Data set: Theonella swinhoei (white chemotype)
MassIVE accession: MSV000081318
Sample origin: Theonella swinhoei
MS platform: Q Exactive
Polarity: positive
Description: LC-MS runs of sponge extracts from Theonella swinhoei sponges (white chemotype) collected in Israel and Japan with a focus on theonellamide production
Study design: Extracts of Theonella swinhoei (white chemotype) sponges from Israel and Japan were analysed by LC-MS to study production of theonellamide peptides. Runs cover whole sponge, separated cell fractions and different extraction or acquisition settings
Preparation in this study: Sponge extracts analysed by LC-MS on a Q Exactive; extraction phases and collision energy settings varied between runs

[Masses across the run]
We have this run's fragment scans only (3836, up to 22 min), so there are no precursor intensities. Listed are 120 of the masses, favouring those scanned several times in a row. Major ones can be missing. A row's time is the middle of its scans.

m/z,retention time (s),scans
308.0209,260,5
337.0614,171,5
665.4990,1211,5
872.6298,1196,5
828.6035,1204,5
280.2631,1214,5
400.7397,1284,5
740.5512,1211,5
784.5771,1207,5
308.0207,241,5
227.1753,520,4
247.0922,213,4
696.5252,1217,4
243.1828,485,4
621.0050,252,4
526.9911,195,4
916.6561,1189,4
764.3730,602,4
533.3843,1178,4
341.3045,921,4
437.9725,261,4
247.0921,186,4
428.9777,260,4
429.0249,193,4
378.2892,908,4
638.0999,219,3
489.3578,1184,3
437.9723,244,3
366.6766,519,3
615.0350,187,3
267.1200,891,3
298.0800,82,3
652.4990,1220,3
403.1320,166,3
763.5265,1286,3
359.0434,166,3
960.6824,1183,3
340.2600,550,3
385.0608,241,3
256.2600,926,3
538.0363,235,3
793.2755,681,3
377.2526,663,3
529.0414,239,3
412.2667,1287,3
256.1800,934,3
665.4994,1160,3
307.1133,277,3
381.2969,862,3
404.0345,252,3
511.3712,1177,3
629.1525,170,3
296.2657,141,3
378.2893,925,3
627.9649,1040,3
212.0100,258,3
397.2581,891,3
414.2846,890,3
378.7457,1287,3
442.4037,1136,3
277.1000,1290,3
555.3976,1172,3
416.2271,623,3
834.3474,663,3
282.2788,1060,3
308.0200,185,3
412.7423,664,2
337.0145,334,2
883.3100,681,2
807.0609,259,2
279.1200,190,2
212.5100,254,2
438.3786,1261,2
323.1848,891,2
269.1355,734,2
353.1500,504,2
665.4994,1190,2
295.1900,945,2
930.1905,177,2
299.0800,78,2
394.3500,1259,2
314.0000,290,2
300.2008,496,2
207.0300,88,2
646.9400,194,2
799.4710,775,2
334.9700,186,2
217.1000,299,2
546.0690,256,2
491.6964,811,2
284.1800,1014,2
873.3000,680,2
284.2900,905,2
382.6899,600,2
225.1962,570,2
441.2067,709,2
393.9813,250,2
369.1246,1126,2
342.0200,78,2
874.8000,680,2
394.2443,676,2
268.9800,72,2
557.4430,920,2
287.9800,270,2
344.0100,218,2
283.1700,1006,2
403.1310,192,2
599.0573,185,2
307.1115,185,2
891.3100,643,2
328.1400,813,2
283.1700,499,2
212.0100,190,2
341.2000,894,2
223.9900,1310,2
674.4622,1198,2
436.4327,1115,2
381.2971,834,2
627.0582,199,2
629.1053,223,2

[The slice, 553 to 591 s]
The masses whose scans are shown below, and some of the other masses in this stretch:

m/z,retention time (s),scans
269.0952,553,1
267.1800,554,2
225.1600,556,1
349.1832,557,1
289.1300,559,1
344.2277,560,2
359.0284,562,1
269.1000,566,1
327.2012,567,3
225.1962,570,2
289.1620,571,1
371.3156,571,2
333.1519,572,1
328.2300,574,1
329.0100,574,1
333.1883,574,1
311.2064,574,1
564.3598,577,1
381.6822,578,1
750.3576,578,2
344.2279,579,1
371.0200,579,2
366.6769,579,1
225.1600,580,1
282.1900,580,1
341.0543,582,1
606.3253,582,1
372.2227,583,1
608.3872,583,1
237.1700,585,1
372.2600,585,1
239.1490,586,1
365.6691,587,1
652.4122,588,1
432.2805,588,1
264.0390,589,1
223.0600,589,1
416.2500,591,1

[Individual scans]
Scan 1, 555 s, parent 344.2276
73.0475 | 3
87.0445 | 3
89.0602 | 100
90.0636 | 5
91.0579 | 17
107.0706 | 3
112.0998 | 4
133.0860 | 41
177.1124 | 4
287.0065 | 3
Best structure, with high confidence: heptaethylene glycol, OCCOCCOCCOCCOCCOCCOCCO (C14H30O8, [M+NH4]+). Confidence 0.93.
Structure candidates for C14H30O8 [M+NH4]+, most likely first:
  0.93 heptaethylene glycol, OCCOCCOCCOCCOCCOCCOCCO
  0.07 not listed
Fragment ions:
  89.0602 C4H9O2+ from *CCOCCO
  133.0860 C6H13O3+ from *CCOCCOCCO

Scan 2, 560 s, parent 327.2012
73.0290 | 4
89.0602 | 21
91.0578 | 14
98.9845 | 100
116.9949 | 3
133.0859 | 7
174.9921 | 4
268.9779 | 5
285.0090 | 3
Ion formula probably C14H31O8+. This spectrum alone may not be enough to confirm it. Much of the strong signal is not assigned to this ion.

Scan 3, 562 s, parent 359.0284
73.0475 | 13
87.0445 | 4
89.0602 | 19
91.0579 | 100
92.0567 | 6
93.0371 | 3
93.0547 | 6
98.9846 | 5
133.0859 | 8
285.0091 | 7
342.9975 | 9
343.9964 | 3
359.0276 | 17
Low-mass fragments fit 93.0547 C3H9O3+, 89.0602 C4H9O2+. Often a marker: 89.0602 (polyethylene glycol unit); isomers are possible. Candidate ion formulas, none certain: C14H16ClN2O3S2+ 0.36. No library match.

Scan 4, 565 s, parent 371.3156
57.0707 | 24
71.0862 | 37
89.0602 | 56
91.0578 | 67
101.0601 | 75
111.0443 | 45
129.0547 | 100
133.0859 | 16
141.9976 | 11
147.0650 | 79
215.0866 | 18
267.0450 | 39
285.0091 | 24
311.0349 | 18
Likely Di(2-ethylhexyl) adipate, CCCCC(CC)COC(=O)CCCCC(=O)OCC(CC)CCCC or a close isomer (C22H42O4, [M+H]+). Confidence 0.80.
Structure candidates for C22H42O4 [M+H]+, most likely first:
  0.30 Di(2-ethylhexyl) adipate, CCCCC(CC)COC(=O)CCCCC(=O)OCC(CC)CCCC
  0.07 Dioctyl adipate, CCCCCCCCOC(=O)CCCCC(=O)OCCCCCCCC
  0.63 not listed
Fragment ions:
  57.0707 C4H9+
  71.0862 C5H11+
  101.0601 C5H9O2+
  111.0443 C6H7O2+
  129.0547 C6H9O3+
  147.0650 C6H11O4+

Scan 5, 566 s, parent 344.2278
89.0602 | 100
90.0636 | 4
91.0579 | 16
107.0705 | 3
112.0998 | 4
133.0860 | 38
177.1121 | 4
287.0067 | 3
Best structure, with high confidence: heptaethylene glycol, OCCOCCOCCOCCOCCOCCOCCO (C14H30O8, [M+NH4]+). Confidence 0.92.
Structure candidates for C14H30O8 [M+NH4]+, most likely first:
  0.92 heptaethylene glycol, OCCOCCOCCOCCOCCOCCOCCO
  0.08 not listed
Fragment ions:
  89.0602 C4H9O2+ from *CCOCCO
  133.0860 C6H13O3+ from *CCOCCOCCO

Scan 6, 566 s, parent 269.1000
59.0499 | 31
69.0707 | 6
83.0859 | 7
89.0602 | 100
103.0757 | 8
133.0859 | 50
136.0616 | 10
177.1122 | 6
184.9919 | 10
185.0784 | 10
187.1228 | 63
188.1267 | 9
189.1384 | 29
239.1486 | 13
Low-mass fragments fit 133.0859 C6H13O3+, 103.0757 C5H11O2+, 89.0602 C4H9O2+, 83.0859 C6H11+, 69.0707 C5H9+, 59.0499 C3H7O+. Often a marker: 133.0859 (polyethylene glycol unit), 89.0602 (polyethylene glycol unit); isomers are possible. No confident formula. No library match.

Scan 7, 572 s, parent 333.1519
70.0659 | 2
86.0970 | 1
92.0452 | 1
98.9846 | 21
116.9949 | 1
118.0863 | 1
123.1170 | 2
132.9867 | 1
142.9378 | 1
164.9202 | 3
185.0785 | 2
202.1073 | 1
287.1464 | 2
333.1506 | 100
Low-mass fragments fit 123.1170 C9H15+, 118.0863 C5H12NO2+, 70.0659 C4H8N+. Candidate ion formulas, none certain: C13H26NaO8+ 0.08. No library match.

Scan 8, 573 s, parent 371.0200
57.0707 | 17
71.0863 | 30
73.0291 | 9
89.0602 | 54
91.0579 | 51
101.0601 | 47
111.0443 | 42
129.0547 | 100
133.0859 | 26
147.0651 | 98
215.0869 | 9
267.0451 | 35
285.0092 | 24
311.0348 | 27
Low-mass fragments fit 129.0547 C6H9O3+, 111.0443 C6H7O2+, 101.0601 C5H9O2+, 89.0602 C4H9O2+, 73.0291 C3H5O2+, 71.0863 C5H11+. Often a marker: 89.0602 (polyethylene glycol unit); isomers are possible. No confident formula. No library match.

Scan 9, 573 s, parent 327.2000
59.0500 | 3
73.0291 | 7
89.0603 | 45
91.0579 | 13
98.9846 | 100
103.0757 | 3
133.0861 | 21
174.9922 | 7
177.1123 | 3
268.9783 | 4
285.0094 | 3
Composition C14H31O8+; not identified further. Much of the strong signal is not assigned to this ion.

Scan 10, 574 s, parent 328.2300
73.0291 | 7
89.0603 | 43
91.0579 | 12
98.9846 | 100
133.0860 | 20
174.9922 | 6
Low-mass fragments fit 89.0603 C4H9O2+, 73.0291 C3H5O2+. Often a marker: 89.0603 (polyethylene glycol unit); isomers are possible. No confident formula. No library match.

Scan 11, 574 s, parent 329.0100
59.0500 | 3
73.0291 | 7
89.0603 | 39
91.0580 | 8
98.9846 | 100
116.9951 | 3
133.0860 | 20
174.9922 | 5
Low-mass fragments fit 89.0603 C4H9O2+, 73.0291 C3H5O2+. Often a marker: 89.0603 (polyethylene glycol unit); isomers are possible. No confident formula. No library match.

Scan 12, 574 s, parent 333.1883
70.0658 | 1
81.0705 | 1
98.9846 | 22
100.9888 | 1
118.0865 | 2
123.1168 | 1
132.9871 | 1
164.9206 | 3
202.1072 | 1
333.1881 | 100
Low-mass fragments fit 123.1168 C9H15+, 118.0865 C5H12NO2+, 70.0658 C4H8N+. No confident formula. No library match.

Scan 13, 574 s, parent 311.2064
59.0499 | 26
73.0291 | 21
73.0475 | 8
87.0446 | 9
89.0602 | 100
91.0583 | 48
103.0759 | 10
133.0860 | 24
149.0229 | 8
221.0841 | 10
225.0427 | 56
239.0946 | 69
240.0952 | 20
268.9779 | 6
Ion formula probably C14H31O7+. Much of the strong signal is not assigned to this ion.

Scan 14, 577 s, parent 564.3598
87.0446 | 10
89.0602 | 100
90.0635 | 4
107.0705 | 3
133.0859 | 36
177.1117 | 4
Tentative: dodecaethylene glycol (C24H50O13, [M+NH4]+), C(COCCOCCOCCOCCOCCOCCOCCO)OCCOCCOCCOCCO, or a close isomer.
Fragment ions:
  87.0446 C4H7O2+
  89.0602 C4H9O2+
  133.0859 C6H13O3+

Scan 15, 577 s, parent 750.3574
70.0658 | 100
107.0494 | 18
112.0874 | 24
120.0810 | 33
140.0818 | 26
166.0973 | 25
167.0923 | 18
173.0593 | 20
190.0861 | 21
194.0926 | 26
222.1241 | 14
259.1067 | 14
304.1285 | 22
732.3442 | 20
Ion formula probably C36H48N9O9+. Confidence 0.81.
Fragment ions:
  70.0658 C4H8N+
  107.0494 C7H7O+
  112.0874 C5H10N3+
  120.0810 C8H10N+
  140.0818 C6H10N3O+
  166.0973 C8H12N3O+
  167.0923 C6H15O5+
  173.0593 C9H7N3O+•
  190.0861 C11H12NO2+
  194.0926 C9H12N3O2+
  222.1241 C11H16N3O2+
  259.1067 C10H11N8O+
  304.1285 C11H14N9O2+

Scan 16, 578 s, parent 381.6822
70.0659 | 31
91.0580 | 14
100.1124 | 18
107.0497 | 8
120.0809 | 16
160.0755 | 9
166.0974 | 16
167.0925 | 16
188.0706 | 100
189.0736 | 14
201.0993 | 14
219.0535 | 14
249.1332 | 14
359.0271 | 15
Low-mass fragments fit 167.0925 C6H15O5+, 120.0809 C8H10N+, 107.0497 C7H7O+, 100.1124 C6H14N+, 70.0659 C4H8N+. Often a marker: 120.0809 (phenylalanine immonium), 70.0659 (proline immonium); isomers are possible. No confident formula. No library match.

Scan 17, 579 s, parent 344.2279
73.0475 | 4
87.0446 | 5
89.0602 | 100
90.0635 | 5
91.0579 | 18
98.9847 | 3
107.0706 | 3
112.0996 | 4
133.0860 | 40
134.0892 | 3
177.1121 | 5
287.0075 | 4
Best structure, with high confidence: heptaethylene glycol, OCCOCCOCCOCCOCCOCCOCCO (C14H30O8, [M+NH4]+). Confidence 0.92.
Structure candidates for C14H30O8 [M+NH4]+, most likely first:
  0.92 heptaethylene glycol, OCCOCCOCCOCCOCCOCCOCCO
  0.08 not listed
Fragment ions:
  87.0446 C4H7O2+
  89.0602 C4H9O2+ from *CCOCCO
  133.0860 C6H13O3+ from *CCOCCOCCO
  177.1121 C8H17O4+ from *CCOCCOCCOCCO

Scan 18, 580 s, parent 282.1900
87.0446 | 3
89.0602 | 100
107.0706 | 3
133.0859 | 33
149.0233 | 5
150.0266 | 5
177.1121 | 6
Likely 18-Crown-6, C1COCCOCCOCCOCCOCCO1 (C12H24O6, [M+NH4]+). Confidence 0.78. Likely class: Organooxygen compounds.
Structure candidates for C12H24O6 [M+NH4]+, most likely first:
  0.78 18-Crown-6, C1COCCOCCOCCOCCOCCO1
  0.22 not listed
Fragment ions:
  89.0602 C4H9O2+
  133.0859 C6H13O3+
  177.1121 C8H17O4+

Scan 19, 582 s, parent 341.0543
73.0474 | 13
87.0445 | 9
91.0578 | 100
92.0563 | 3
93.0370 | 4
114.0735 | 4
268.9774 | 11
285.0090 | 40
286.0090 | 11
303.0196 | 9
Low-mass fragments fit 87.0445 C4H7O2+. Candidate ion formulas, none certain: C12H13N4O6S+ 0.17. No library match.

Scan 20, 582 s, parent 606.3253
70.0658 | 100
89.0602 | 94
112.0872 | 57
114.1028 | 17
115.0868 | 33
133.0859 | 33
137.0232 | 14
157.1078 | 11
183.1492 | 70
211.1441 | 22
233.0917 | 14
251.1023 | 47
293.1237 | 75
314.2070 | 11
Tentatively nazumamide A, CCC(NC(=O)C(NC(=O)C1CCCN1C(=O)C(CCCNC(=N)N)NC(=O)c1cc(O)ccc1O)C(C)CC)C(=O)O or a related isomer (C28H43N7O8, [M+H]+). Confidence 0.59.
Fragment ions:
  70.0658 C4H8N+
  112.0872 C5H10N3+
  114.1028 C5H12N3+
  115.0868 C5H11N2O+
  137.0232 C7H5O3+
  183.1492 C10H19N2O+
  211.1441 C11H19N2O2+
  233.0917 C10H11N5O2+•
  251.1023 C10H13N5O3+•
  293.1237 C12H21O8+
  314.2070 C13H26N6O3+•

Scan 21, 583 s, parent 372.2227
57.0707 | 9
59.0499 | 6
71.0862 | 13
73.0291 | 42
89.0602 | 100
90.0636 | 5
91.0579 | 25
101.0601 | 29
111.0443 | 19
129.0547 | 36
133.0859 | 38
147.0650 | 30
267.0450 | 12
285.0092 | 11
C15H34NO9+; most likely C15H30O9 as [M+NH4]+. No structure assigned. Confidence 0.78.
Structure candidates for C15H30O9 [M+NH4]+, most likely first:
  0.25 O=C(O)CCOCCOCCOCCOCCOCCOCCO
  0.10 O=COCCOCCOCCOCCOCCOCCOCCO (in silico)
  0.65 not listed
Fragment ions:
  57.0707 C4H9+
  59.0499 C3H7O+
  71.0862 C5H11+
  73.0291 C3H5O2+
  89.0602 C4H9O2+
  101.0601 C5H9O2+
  111.0443 C6H7O2+
  129.0547 C6H9O3+
  133.0859 C6H13O3+
  147.0650 C6H11O4+

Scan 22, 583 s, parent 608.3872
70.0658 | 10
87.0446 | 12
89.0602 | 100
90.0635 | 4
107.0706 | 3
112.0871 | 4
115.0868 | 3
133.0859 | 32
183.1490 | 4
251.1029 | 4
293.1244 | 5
Best structure, with high confidence: HO-PEG13-OH, OCCOCCOCCOCCOCCOCCOCCOCCOCCOCCOCCOCCOCCO (C26H54O14, [M+NH4]+). Confidence 0.95. Likely class: Organooxygen compounds.
Structure candidates for C26H54O14 [M+NH4]+, most likely first:
  0.95 HO-PEG13-OH, OCCOCCOCCOCCOCCOCCOCCOCCOCCOCCOCCOCCOCCO
  0.05 not listed
Fragment ions:
  87.0446 C4H7O2+
  89.0602 C4H9O2+ from *CCOCCO
  133.0859 C6H13O3+ from *CCOCCOCCO
  293.1244 C12H21O8+

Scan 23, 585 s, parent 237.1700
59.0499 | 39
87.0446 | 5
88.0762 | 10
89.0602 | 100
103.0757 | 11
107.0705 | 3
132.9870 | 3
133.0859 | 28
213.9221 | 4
Ion formula probably C11H25O5+. This spectrum alone may not be enough to confirm it. Confidence 0.70.
Fragment ions:
  59.0499 C3H7O+
  87.0446 C4H7O2+
  89.0602 C4H9O2+
  103.0757 C5H11O2+
  133.0859 C6H13O3+

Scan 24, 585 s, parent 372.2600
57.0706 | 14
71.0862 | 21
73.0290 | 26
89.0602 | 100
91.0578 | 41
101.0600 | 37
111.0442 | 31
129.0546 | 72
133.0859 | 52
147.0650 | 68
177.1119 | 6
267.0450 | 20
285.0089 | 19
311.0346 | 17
Low-mass fragments fit 129.0546 C6H9O3+, 111.0442 C6H7O2+, 101.0600 C5H9O2+, 89.0602 C4H9O2+, 73.0290 C3H5O2+, 71.0862 C5H11+, 57.0706 C4H9+. Often a marker: 89.0602 (polyethylene glycol unit); isomers are possible. No confident formula. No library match.

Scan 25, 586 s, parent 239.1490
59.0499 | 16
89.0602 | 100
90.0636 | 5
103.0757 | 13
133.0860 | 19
Likely pentaethylene glycol, OCCOCCOCCOCCOCCO (C10H22O6, [M+H]+). Confidence 0.82.
Structure candidates for C10H22O6 [M+H]+, most likely first:
  0.82 pentaethylene glycol, OCCOCCOCCOCCOCCO
  0.18 not listed
Fragment ions:
  59.0499 C3H7O+
  89.0602 C4H9O2+ from *CCOCCO
  103.0757 C5H11O2+
  133.0860 C6H13O3+ from *CCOCCOCCO

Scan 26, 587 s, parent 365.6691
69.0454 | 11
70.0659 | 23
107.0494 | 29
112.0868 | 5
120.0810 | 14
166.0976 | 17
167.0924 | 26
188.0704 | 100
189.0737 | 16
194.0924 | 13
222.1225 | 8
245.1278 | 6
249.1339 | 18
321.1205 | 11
Low-mass fragments fit 120.0810 C8H10N+, 112.0868 C5H10N3+, 107.0494 C7H7O+, 70.0659 C4H8N+, 69.0454 C3H5N2+. Often a marker: 70.0659 (proline immonium); isomers are possible. No confident formula. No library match.

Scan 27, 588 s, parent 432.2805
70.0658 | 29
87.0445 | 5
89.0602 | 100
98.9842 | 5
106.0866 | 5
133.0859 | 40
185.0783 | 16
Composition C18H42NO10+; not identified further. Confidence 0.93.
Fragment ions:
  87.0445 C4H7O2+
  89.0602 C4H9O2+
  133.0859 C6H13O3+

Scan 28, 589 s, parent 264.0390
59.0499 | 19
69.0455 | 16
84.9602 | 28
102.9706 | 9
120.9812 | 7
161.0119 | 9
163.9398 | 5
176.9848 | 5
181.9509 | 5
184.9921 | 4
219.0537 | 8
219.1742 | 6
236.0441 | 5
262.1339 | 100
Low-mass fragments fit 69.0455 C3H5N2+, 59.0499 C3H7O+. No confident formula. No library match.

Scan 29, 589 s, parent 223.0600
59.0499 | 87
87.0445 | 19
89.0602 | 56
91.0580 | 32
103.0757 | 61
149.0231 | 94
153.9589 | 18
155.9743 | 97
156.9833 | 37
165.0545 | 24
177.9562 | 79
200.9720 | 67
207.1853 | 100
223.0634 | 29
Ion formula probably C11H11O5+. Much of the strong signal is not assigned to this ion.

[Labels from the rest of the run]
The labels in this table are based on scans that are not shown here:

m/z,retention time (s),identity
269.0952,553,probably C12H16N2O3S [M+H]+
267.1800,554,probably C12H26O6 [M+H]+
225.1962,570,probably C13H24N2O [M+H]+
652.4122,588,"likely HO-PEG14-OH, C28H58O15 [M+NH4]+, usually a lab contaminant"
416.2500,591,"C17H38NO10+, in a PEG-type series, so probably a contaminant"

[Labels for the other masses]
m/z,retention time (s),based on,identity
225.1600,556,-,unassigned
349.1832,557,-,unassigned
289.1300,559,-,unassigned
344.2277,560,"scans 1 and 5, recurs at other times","heptaethylene glycol, C14H30O8 [M+NH4]+, usually a lab contaminant (perhaps background, or a peak's tail)"
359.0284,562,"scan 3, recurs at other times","unassigned (perhaps background, or a peak's tail)"
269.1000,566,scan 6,unassigned
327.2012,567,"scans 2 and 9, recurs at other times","tentatively C14H31O8+ (the spectrum may be mixed) (perhaps background, or a peak's tail)"
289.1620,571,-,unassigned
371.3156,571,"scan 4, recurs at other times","likely Di(2-ethylhexyl) adipate or an isomer, C22H42O4 [M+H]+, usually a lab contaminant (perhaps background, or a peak's tail)"
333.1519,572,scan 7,unassigned
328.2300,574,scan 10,unassigned
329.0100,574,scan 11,unassigned
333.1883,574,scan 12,unassigned
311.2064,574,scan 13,tentatively C14H31O7+ (the spectrum may be mixed)
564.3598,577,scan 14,"tentatively dodecaethylene glycol or an isomer, C24H50O13 [M+NH4]+, usually a lab contaminant"
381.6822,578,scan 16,unassigned
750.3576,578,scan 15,tentatively C36H48N9O9+
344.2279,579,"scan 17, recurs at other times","heptaethylene glycol, C14H30O8 [M+NH4]+, usually a lab contaminant (perhaps background, or a peak's tail)"
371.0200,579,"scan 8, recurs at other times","unassigned (perhaps background, or a peak's tail)"
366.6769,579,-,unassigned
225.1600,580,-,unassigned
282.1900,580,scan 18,"likely 18-Crown-6, C12H24O6 [M+NH4]+, usually a lab contaminant"
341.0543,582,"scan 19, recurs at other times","unassigned (perhaps background, or a peak's tail)"
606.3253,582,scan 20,"tentatively nazumamide A or an isomer, C28H43N7O8 [M+H]+"
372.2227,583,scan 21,"probably C15H30O9 [M+NH4]+, in a PEG-type series, so probably a contaminant"
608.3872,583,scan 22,"HO-PEG13-OH, C26H54O14 [M+NH4]+, usually a lab contaminant"
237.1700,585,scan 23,tentatively C11H25O5+
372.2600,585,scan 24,unassigned
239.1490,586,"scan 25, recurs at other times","likely pentaethylene glycol, C10H22O6 [M+H]+, usually a lab contaminant (perhaps background, or a peak's tail)"
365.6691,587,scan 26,unassigned
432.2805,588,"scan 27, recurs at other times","C18H42NO10+ (perhaps background, or a peak's tail)"
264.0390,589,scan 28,unassigned
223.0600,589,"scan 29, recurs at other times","tentatively C11H11O5+ (the spectrum may be mixed) (perhaps background, or a peak's tail)"